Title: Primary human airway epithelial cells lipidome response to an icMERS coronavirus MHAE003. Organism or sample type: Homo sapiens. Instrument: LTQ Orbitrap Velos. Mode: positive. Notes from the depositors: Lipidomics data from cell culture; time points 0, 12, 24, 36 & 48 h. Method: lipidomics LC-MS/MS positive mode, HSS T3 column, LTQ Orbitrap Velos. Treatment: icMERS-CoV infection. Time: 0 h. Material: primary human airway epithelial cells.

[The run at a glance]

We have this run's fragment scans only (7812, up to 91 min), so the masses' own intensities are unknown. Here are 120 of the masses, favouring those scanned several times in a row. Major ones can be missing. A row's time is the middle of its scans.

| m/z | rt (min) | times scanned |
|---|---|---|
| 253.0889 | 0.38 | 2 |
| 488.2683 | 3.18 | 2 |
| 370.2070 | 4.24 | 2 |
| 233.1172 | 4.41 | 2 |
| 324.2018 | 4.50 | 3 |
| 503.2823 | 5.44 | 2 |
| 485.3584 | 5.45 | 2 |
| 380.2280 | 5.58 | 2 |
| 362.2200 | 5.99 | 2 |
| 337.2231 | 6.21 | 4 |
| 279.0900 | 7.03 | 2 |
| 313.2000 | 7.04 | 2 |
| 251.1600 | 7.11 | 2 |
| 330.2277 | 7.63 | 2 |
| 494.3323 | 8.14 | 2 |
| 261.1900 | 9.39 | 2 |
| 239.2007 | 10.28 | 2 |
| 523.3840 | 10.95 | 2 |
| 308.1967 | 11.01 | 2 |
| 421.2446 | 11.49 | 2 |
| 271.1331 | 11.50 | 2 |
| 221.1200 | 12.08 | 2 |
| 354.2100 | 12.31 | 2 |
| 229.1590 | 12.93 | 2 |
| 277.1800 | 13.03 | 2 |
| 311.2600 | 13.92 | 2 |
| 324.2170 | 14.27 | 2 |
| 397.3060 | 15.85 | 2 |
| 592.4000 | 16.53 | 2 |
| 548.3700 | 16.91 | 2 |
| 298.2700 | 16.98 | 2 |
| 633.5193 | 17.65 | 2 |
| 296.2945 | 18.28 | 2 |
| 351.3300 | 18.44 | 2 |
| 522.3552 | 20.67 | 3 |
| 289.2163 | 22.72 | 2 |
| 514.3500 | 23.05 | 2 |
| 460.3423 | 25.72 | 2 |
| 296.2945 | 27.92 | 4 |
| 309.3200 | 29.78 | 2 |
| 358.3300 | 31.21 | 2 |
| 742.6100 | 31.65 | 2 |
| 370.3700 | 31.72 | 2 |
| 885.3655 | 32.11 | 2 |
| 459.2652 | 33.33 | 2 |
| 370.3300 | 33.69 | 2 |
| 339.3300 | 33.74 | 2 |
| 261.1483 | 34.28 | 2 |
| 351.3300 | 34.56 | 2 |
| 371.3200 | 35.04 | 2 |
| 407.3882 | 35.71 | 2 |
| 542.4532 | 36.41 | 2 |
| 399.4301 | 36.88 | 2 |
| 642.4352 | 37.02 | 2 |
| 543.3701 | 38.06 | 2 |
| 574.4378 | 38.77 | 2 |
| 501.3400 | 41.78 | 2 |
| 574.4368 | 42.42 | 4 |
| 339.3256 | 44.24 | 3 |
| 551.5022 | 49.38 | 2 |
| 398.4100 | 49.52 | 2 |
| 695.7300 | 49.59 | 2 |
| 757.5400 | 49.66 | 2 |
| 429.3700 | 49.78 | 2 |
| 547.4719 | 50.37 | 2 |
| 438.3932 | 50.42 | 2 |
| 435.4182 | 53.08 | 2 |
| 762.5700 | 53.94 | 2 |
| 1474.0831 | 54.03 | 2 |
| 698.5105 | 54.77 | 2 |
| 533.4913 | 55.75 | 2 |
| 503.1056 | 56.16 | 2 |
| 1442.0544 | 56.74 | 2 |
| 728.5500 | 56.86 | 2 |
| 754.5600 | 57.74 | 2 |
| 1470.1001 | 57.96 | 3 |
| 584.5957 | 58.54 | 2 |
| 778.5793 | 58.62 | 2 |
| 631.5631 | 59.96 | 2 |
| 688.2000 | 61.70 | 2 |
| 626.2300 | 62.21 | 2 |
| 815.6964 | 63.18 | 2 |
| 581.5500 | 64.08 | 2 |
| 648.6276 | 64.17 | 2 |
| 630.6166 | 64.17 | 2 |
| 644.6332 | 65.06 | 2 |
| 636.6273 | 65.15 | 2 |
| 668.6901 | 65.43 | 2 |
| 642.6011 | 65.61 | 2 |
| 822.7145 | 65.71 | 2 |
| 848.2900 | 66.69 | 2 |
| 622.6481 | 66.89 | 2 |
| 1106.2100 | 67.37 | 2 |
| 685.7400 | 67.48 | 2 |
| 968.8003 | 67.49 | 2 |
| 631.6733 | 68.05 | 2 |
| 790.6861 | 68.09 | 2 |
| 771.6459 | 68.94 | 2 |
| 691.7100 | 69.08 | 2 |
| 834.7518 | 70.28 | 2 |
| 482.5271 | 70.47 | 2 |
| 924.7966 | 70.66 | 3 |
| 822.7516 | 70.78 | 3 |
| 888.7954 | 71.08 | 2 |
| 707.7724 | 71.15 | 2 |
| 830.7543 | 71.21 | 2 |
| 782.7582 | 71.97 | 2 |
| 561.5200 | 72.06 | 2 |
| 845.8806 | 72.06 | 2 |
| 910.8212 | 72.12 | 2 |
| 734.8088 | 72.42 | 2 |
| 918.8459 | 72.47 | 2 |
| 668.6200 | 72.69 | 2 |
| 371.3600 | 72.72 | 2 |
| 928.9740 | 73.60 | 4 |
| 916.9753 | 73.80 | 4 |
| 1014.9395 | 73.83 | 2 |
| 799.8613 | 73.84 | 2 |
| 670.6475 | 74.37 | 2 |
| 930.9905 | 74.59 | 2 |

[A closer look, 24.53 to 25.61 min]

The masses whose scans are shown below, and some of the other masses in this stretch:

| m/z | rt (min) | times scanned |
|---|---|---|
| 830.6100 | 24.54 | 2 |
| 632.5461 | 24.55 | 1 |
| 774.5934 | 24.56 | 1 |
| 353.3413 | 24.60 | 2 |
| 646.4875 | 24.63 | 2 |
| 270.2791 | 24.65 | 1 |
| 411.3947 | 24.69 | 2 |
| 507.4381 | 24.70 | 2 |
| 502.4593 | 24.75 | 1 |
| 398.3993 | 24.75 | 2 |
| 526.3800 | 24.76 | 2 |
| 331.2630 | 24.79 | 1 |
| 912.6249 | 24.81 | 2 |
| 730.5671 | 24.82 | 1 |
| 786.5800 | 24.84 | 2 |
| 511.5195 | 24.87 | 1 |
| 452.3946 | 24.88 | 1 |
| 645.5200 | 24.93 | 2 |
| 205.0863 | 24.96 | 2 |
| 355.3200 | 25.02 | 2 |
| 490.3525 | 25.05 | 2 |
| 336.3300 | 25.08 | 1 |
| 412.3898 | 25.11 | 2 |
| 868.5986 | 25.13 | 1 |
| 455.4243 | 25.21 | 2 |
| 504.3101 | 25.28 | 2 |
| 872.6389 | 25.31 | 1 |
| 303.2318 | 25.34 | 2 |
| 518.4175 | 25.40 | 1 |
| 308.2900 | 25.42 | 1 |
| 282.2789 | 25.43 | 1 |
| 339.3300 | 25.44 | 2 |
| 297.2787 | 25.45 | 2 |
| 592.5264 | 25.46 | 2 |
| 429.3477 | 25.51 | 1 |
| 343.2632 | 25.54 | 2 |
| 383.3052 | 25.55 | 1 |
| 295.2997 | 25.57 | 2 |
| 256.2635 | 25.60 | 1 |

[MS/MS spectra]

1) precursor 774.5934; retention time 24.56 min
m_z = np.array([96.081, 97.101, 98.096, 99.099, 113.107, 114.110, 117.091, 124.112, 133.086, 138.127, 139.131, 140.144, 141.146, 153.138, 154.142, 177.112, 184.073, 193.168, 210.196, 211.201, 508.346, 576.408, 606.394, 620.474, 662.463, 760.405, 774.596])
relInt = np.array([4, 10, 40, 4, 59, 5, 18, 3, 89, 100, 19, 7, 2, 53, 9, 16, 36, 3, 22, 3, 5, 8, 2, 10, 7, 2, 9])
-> Low-mass fragments fit 153.138 C9H17N2+, 140.144 C9H18N+, 138.127 C9H16N+, 113.107 C6H13N2+, 98.096 C6H12N+, 97.101 C7H13+.

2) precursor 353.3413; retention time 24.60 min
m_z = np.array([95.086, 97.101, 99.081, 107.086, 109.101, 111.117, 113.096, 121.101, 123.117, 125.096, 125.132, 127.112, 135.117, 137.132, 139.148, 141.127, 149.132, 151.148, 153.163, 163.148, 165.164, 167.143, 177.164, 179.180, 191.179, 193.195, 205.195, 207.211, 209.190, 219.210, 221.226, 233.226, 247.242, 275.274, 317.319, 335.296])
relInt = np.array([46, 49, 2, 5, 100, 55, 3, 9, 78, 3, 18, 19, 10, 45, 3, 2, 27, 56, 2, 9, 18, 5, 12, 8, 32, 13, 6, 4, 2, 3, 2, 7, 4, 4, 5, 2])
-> C23H45O2+; most likely C23H44O2 as [M+H]+. No structure assigned. (p = 0.93).
Annotated peaks:
  95.086 = C7H11+
  97.101 = C7H13+
  107.086 = C8H11+
  109.101 = C8H13+
  111.117 = C8H15+
  121.101 = C9H13+
  123.117 = C9H15+
  125.132 = C9H17+
  127.112 = C8H15O+
  135.117 = C10H15+
  137.132 = C10H17+
  149.132 = C11H17+
  151.148 = C11H19+
  163.148 = C12H19+
  165.164 = C12H21+
  167.143 = C11H19O+
  177.164 = C13H21+
  179.180 = C13H23+
  191.179 = C14H23+
  193.195 = C14H25+
  207.211 = C15H27+
  275.274 = C20H35+
  317.319 = C23H41+ (loss of 2 H2O)

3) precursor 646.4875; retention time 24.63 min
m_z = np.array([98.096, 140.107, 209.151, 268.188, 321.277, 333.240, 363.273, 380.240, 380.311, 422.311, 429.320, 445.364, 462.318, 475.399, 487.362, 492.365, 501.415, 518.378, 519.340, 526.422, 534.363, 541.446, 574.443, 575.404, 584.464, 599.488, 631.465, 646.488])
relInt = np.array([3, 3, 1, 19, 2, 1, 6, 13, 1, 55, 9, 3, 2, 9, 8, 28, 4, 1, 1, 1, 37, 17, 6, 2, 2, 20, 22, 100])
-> Tentative formulas, best first: C35H68NO9+ 0.37. Low-mass fragments fit 98.096 C6H12N+.

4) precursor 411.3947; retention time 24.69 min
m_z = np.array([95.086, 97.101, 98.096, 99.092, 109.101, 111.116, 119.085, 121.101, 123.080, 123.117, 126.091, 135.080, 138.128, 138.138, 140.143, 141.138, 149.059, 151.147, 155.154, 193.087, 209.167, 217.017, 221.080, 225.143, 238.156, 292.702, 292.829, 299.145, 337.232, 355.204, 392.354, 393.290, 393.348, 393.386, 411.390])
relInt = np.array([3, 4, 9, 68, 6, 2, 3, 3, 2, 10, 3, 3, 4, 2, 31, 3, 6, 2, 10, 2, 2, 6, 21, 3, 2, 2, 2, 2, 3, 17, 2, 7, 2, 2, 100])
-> Low-mass fragments fit 155.154 C9H19N2+, 140.143 C9H18N+, 138.128 C9H16N+, 123.117 C9H15+, 109.101 C8H13+, 99.092 C5H11N2+, 98.096 C6H12N+, 97.101 C7H13+.

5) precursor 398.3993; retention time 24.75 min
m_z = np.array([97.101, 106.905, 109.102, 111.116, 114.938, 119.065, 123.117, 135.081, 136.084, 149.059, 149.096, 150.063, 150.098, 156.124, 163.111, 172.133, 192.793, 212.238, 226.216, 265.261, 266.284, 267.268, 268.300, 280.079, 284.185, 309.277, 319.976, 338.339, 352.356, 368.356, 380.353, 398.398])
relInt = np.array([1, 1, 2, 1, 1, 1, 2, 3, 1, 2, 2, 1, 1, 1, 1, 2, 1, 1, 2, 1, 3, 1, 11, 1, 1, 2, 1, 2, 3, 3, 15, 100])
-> Ion formula probably C25H52NO2+. This scan alone may not settle the call.

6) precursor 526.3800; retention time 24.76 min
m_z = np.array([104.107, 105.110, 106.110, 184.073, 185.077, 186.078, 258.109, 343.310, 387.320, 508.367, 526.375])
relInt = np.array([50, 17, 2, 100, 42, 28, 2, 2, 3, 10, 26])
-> Ion formula probably C26H55NO7P+. What was isolated is the M+2 isotope of that ion. (p = 0.68)

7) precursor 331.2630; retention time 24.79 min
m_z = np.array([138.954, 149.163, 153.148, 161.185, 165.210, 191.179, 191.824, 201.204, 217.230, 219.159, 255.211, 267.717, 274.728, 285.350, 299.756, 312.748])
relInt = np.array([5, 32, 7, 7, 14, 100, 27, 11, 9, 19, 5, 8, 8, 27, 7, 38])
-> Ion formula probably C22H35O2+. Much of the strong signal is not assigned to this ion.

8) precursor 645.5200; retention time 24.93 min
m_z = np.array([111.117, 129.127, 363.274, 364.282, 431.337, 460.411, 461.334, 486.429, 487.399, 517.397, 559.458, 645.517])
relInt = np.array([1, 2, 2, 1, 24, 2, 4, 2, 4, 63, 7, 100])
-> Likely inorganic or metal-containing ion. This scan alone may not settle the call. (p = 0.67)

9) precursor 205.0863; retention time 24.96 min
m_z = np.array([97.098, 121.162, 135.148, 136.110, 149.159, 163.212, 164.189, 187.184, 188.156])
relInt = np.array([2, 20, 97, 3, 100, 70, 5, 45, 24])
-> The ion is C12H13O3+. This scan alone may not settle the call. Much of the strong signal is not assigned to this ion.

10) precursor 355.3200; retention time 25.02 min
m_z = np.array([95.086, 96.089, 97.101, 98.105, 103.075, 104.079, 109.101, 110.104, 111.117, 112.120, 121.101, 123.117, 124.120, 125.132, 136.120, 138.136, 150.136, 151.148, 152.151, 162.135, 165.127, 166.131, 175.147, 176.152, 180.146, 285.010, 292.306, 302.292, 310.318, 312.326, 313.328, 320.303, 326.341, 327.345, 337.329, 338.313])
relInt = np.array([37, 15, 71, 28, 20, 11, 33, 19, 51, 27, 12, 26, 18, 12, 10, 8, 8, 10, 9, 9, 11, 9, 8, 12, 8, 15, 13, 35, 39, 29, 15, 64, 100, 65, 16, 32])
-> Ion formula probably C22H43O3+. This ion alone may not settle the call.

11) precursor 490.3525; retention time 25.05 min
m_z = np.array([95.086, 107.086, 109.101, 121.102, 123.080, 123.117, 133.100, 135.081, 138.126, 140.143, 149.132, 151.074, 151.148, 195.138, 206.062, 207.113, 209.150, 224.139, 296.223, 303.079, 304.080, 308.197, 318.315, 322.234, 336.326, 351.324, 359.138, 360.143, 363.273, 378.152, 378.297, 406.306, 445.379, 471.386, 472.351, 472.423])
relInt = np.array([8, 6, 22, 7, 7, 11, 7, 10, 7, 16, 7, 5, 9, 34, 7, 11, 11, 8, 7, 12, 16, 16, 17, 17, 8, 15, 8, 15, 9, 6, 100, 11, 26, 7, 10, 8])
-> Ion formula probably C29H48NO5+. (p = 0.57).
Annotated peaks:
  95.086 = C7H11+
  107.086 = C8H11+
  109.101 = C8H13+
  121.102 = C9H13+
  123.080 = C8H11O+
  123.117 = C9H15+
  133.100 = C10H13+
  135.081 = C9H11O+
  140.143 = C9H18N+
  149.132 = C11H17+
  151.148 = C11H19+
  195.138 = C12H19O2+
  296.223 = C17H30NO3+
  308.197 = C18H28O4+•
  318.315 = C22H40N+
  336.326 = C22H42NO+
  351.324 = C23H43O2+
  378.297 = C23H40NO3+
  406.306 = C25H42O4+•

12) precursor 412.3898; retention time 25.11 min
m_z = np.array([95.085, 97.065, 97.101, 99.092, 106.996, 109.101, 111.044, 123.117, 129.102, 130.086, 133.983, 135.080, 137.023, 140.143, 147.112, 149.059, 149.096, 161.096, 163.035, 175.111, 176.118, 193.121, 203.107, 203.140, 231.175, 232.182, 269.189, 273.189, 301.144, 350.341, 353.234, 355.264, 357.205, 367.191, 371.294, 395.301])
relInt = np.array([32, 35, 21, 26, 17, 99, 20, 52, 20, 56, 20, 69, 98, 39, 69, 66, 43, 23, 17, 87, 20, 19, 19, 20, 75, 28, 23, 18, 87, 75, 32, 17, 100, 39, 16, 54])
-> Low-mass fragments fit 147.112 C6H15N2O2+, 140.143 C9H18N+, 129.102 C6H13N2O+, 123.117 C9H15+, 109.101 C8H13+, 99.092 C5H11N2+, 97.101 C7H13+, 95.085 C7H11+.

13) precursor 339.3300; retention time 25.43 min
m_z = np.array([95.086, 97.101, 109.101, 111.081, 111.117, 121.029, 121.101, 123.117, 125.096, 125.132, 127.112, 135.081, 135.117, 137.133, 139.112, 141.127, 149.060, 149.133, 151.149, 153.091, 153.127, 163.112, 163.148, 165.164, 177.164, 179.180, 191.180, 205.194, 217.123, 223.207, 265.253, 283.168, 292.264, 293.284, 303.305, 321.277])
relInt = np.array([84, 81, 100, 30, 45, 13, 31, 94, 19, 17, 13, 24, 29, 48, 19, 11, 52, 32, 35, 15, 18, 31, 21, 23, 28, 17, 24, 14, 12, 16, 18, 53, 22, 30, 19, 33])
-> Low-mass fragments fit 137.133 C10H17+, 135.117 C10H15+, 125.132 C9H17+, 123.117 C9H15+, 121.101 C9H13+, 111.117 C8H15+, 109.101 C8H13+, 97.101 C7H13+, 95.086 C7H11+.

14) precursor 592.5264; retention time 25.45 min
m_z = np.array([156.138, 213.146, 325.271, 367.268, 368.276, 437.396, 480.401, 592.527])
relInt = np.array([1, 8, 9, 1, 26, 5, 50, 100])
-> Likely inorganic or metal-containing ion. This scan alone may not settle the call. (p = 0.78)

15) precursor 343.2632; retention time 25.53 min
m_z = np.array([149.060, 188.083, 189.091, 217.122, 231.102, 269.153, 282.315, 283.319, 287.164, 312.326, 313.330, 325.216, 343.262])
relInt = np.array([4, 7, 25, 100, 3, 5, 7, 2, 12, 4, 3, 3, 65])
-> Tentative formulas, best first: C23H35O2+ 0.55. If C23H35O2+: fragments: 217.122 C14H17O2+, 189.091 C12H13O2+, 149.060 C9H9O2+.

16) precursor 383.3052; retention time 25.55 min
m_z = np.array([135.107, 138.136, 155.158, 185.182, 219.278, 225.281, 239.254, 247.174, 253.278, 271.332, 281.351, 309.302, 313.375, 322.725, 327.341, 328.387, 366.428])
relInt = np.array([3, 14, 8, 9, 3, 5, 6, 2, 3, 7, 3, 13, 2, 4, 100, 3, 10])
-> Ion formula probably C25H39N2O+. Much of the strong signal is not assigned to this ion.

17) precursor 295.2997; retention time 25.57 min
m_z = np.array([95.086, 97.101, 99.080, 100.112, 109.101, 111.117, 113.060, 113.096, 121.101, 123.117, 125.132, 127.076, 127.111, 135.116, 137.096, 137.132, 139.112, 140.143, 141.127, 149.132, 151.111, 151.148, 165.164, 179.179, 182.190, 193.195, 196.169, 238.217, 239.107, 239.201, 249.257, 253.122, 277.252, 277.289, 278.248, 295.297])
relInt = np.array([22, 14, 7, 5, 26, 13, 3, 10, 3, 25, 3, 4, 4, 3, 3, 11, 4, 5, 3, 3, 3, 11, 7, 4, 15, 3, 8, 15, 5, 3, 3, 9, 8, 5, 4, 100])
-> Ion formula probably C20H39O+. (p = 0.90).
Annotated peaks:
  95.086 = C7H11+
  97.101 = C7H13+
  99.080 = C6H11O+
  109.101 = C8H13+
  111.117 = C8H15+
  113.096 = C7H13O+
  121.101 = C9H13+
  123.117 = C9H15+
  125.132 = C9H17+
  127.111 = C8H15O+
  135.116 = C10H15+
  137.132 = C10H17+
  139.112 = C9H15O+
  141.127 = C9H17O+
  149.132 = C11H17+
  151.148 = C11H19+
  165.164 = C12H21+
  179.179 = C13H23+
  193.195 = C14H25+
  249.257 = C18H33+ (loss of C2H6O)
  277.289 = C20H37+ (loss of H2O)
  295.297 = precursor

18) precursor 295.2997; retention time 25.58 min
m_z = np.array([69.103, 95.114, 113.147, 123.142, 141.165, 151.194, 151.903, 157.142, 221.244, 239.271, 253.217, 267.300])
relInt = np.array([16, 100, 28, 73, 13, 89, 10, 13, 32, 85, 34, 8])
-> Ion formula probably C20H39O+. This scan alone may not settle the call. Much of the strong signal is not assigned to this ion.

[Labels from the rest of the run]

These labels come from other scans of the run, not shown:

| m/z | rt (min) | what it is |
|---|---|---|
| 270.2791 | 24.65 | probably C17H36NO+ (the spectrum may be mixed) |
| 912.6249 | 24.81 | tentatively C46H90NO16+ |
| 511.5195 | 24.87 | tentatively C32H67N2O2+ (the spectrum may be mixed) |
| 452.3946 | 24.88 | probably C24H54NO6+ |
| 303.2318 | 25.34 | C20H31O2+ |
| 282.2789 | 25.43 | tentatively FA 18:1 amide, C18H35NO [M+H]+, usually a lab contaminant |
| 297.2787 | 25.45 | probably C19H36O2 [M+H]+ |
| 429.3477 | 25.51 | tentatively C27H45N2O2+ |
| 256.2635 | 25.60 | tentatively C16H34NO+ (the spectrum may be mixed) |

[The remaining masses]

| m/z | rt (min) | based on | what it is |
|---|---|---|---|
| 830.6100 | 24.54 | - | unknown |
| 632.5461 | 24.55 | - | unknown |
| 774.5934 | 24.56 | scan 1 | unknown |
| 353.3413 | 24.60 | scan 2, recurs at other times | probably C23H44O2 [M+H]+ (perhaps background, or a peak's tail) |
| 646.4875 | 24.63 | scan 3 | unknown |
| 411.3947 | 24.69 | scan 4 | unknown |
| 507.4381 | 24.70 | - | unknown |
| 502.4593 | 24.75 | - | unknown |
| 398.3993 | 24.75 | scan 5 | tentatively C25H52NO2+ |
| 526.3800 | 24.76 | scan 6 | perhaps an isotope peak of C26H55NO7P+ |
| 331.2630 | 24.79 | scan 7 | tentatively C22H35O2+ (the spectrum may be mixed) |
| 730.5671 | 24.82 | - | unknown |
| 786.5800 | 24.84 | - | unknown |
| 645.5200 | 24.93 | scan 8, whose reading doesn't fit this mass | unknown |
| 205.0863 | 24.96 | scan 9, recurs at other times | probably C12H13O3+ (the spectrum may be mixed) (perhaps background, or a peak's tail) |
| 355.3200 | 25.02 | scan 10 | tentatively C22H43O3+ |
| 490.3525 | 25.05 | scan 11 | tentatively C29H48NO5+ |
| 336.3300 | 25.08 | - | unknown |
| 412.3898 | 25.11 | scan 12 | unknown |
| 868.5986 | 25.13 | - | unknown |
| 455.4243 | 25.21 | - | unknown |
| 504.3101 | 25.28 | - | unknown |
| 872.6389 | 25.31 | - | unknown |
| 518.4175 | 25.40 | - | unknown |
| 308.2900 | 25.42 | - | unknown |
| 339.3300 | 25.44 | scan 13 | unknown |
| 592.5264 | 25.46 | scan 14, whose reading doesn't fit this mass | unknown |
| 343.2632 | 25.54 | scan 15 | unknown |
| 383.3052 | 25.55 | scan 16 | tentatively C25H39N2O+ (the spectrum may be mixed) |
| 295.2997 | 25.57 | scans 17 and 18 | tentatively C20H39O+ |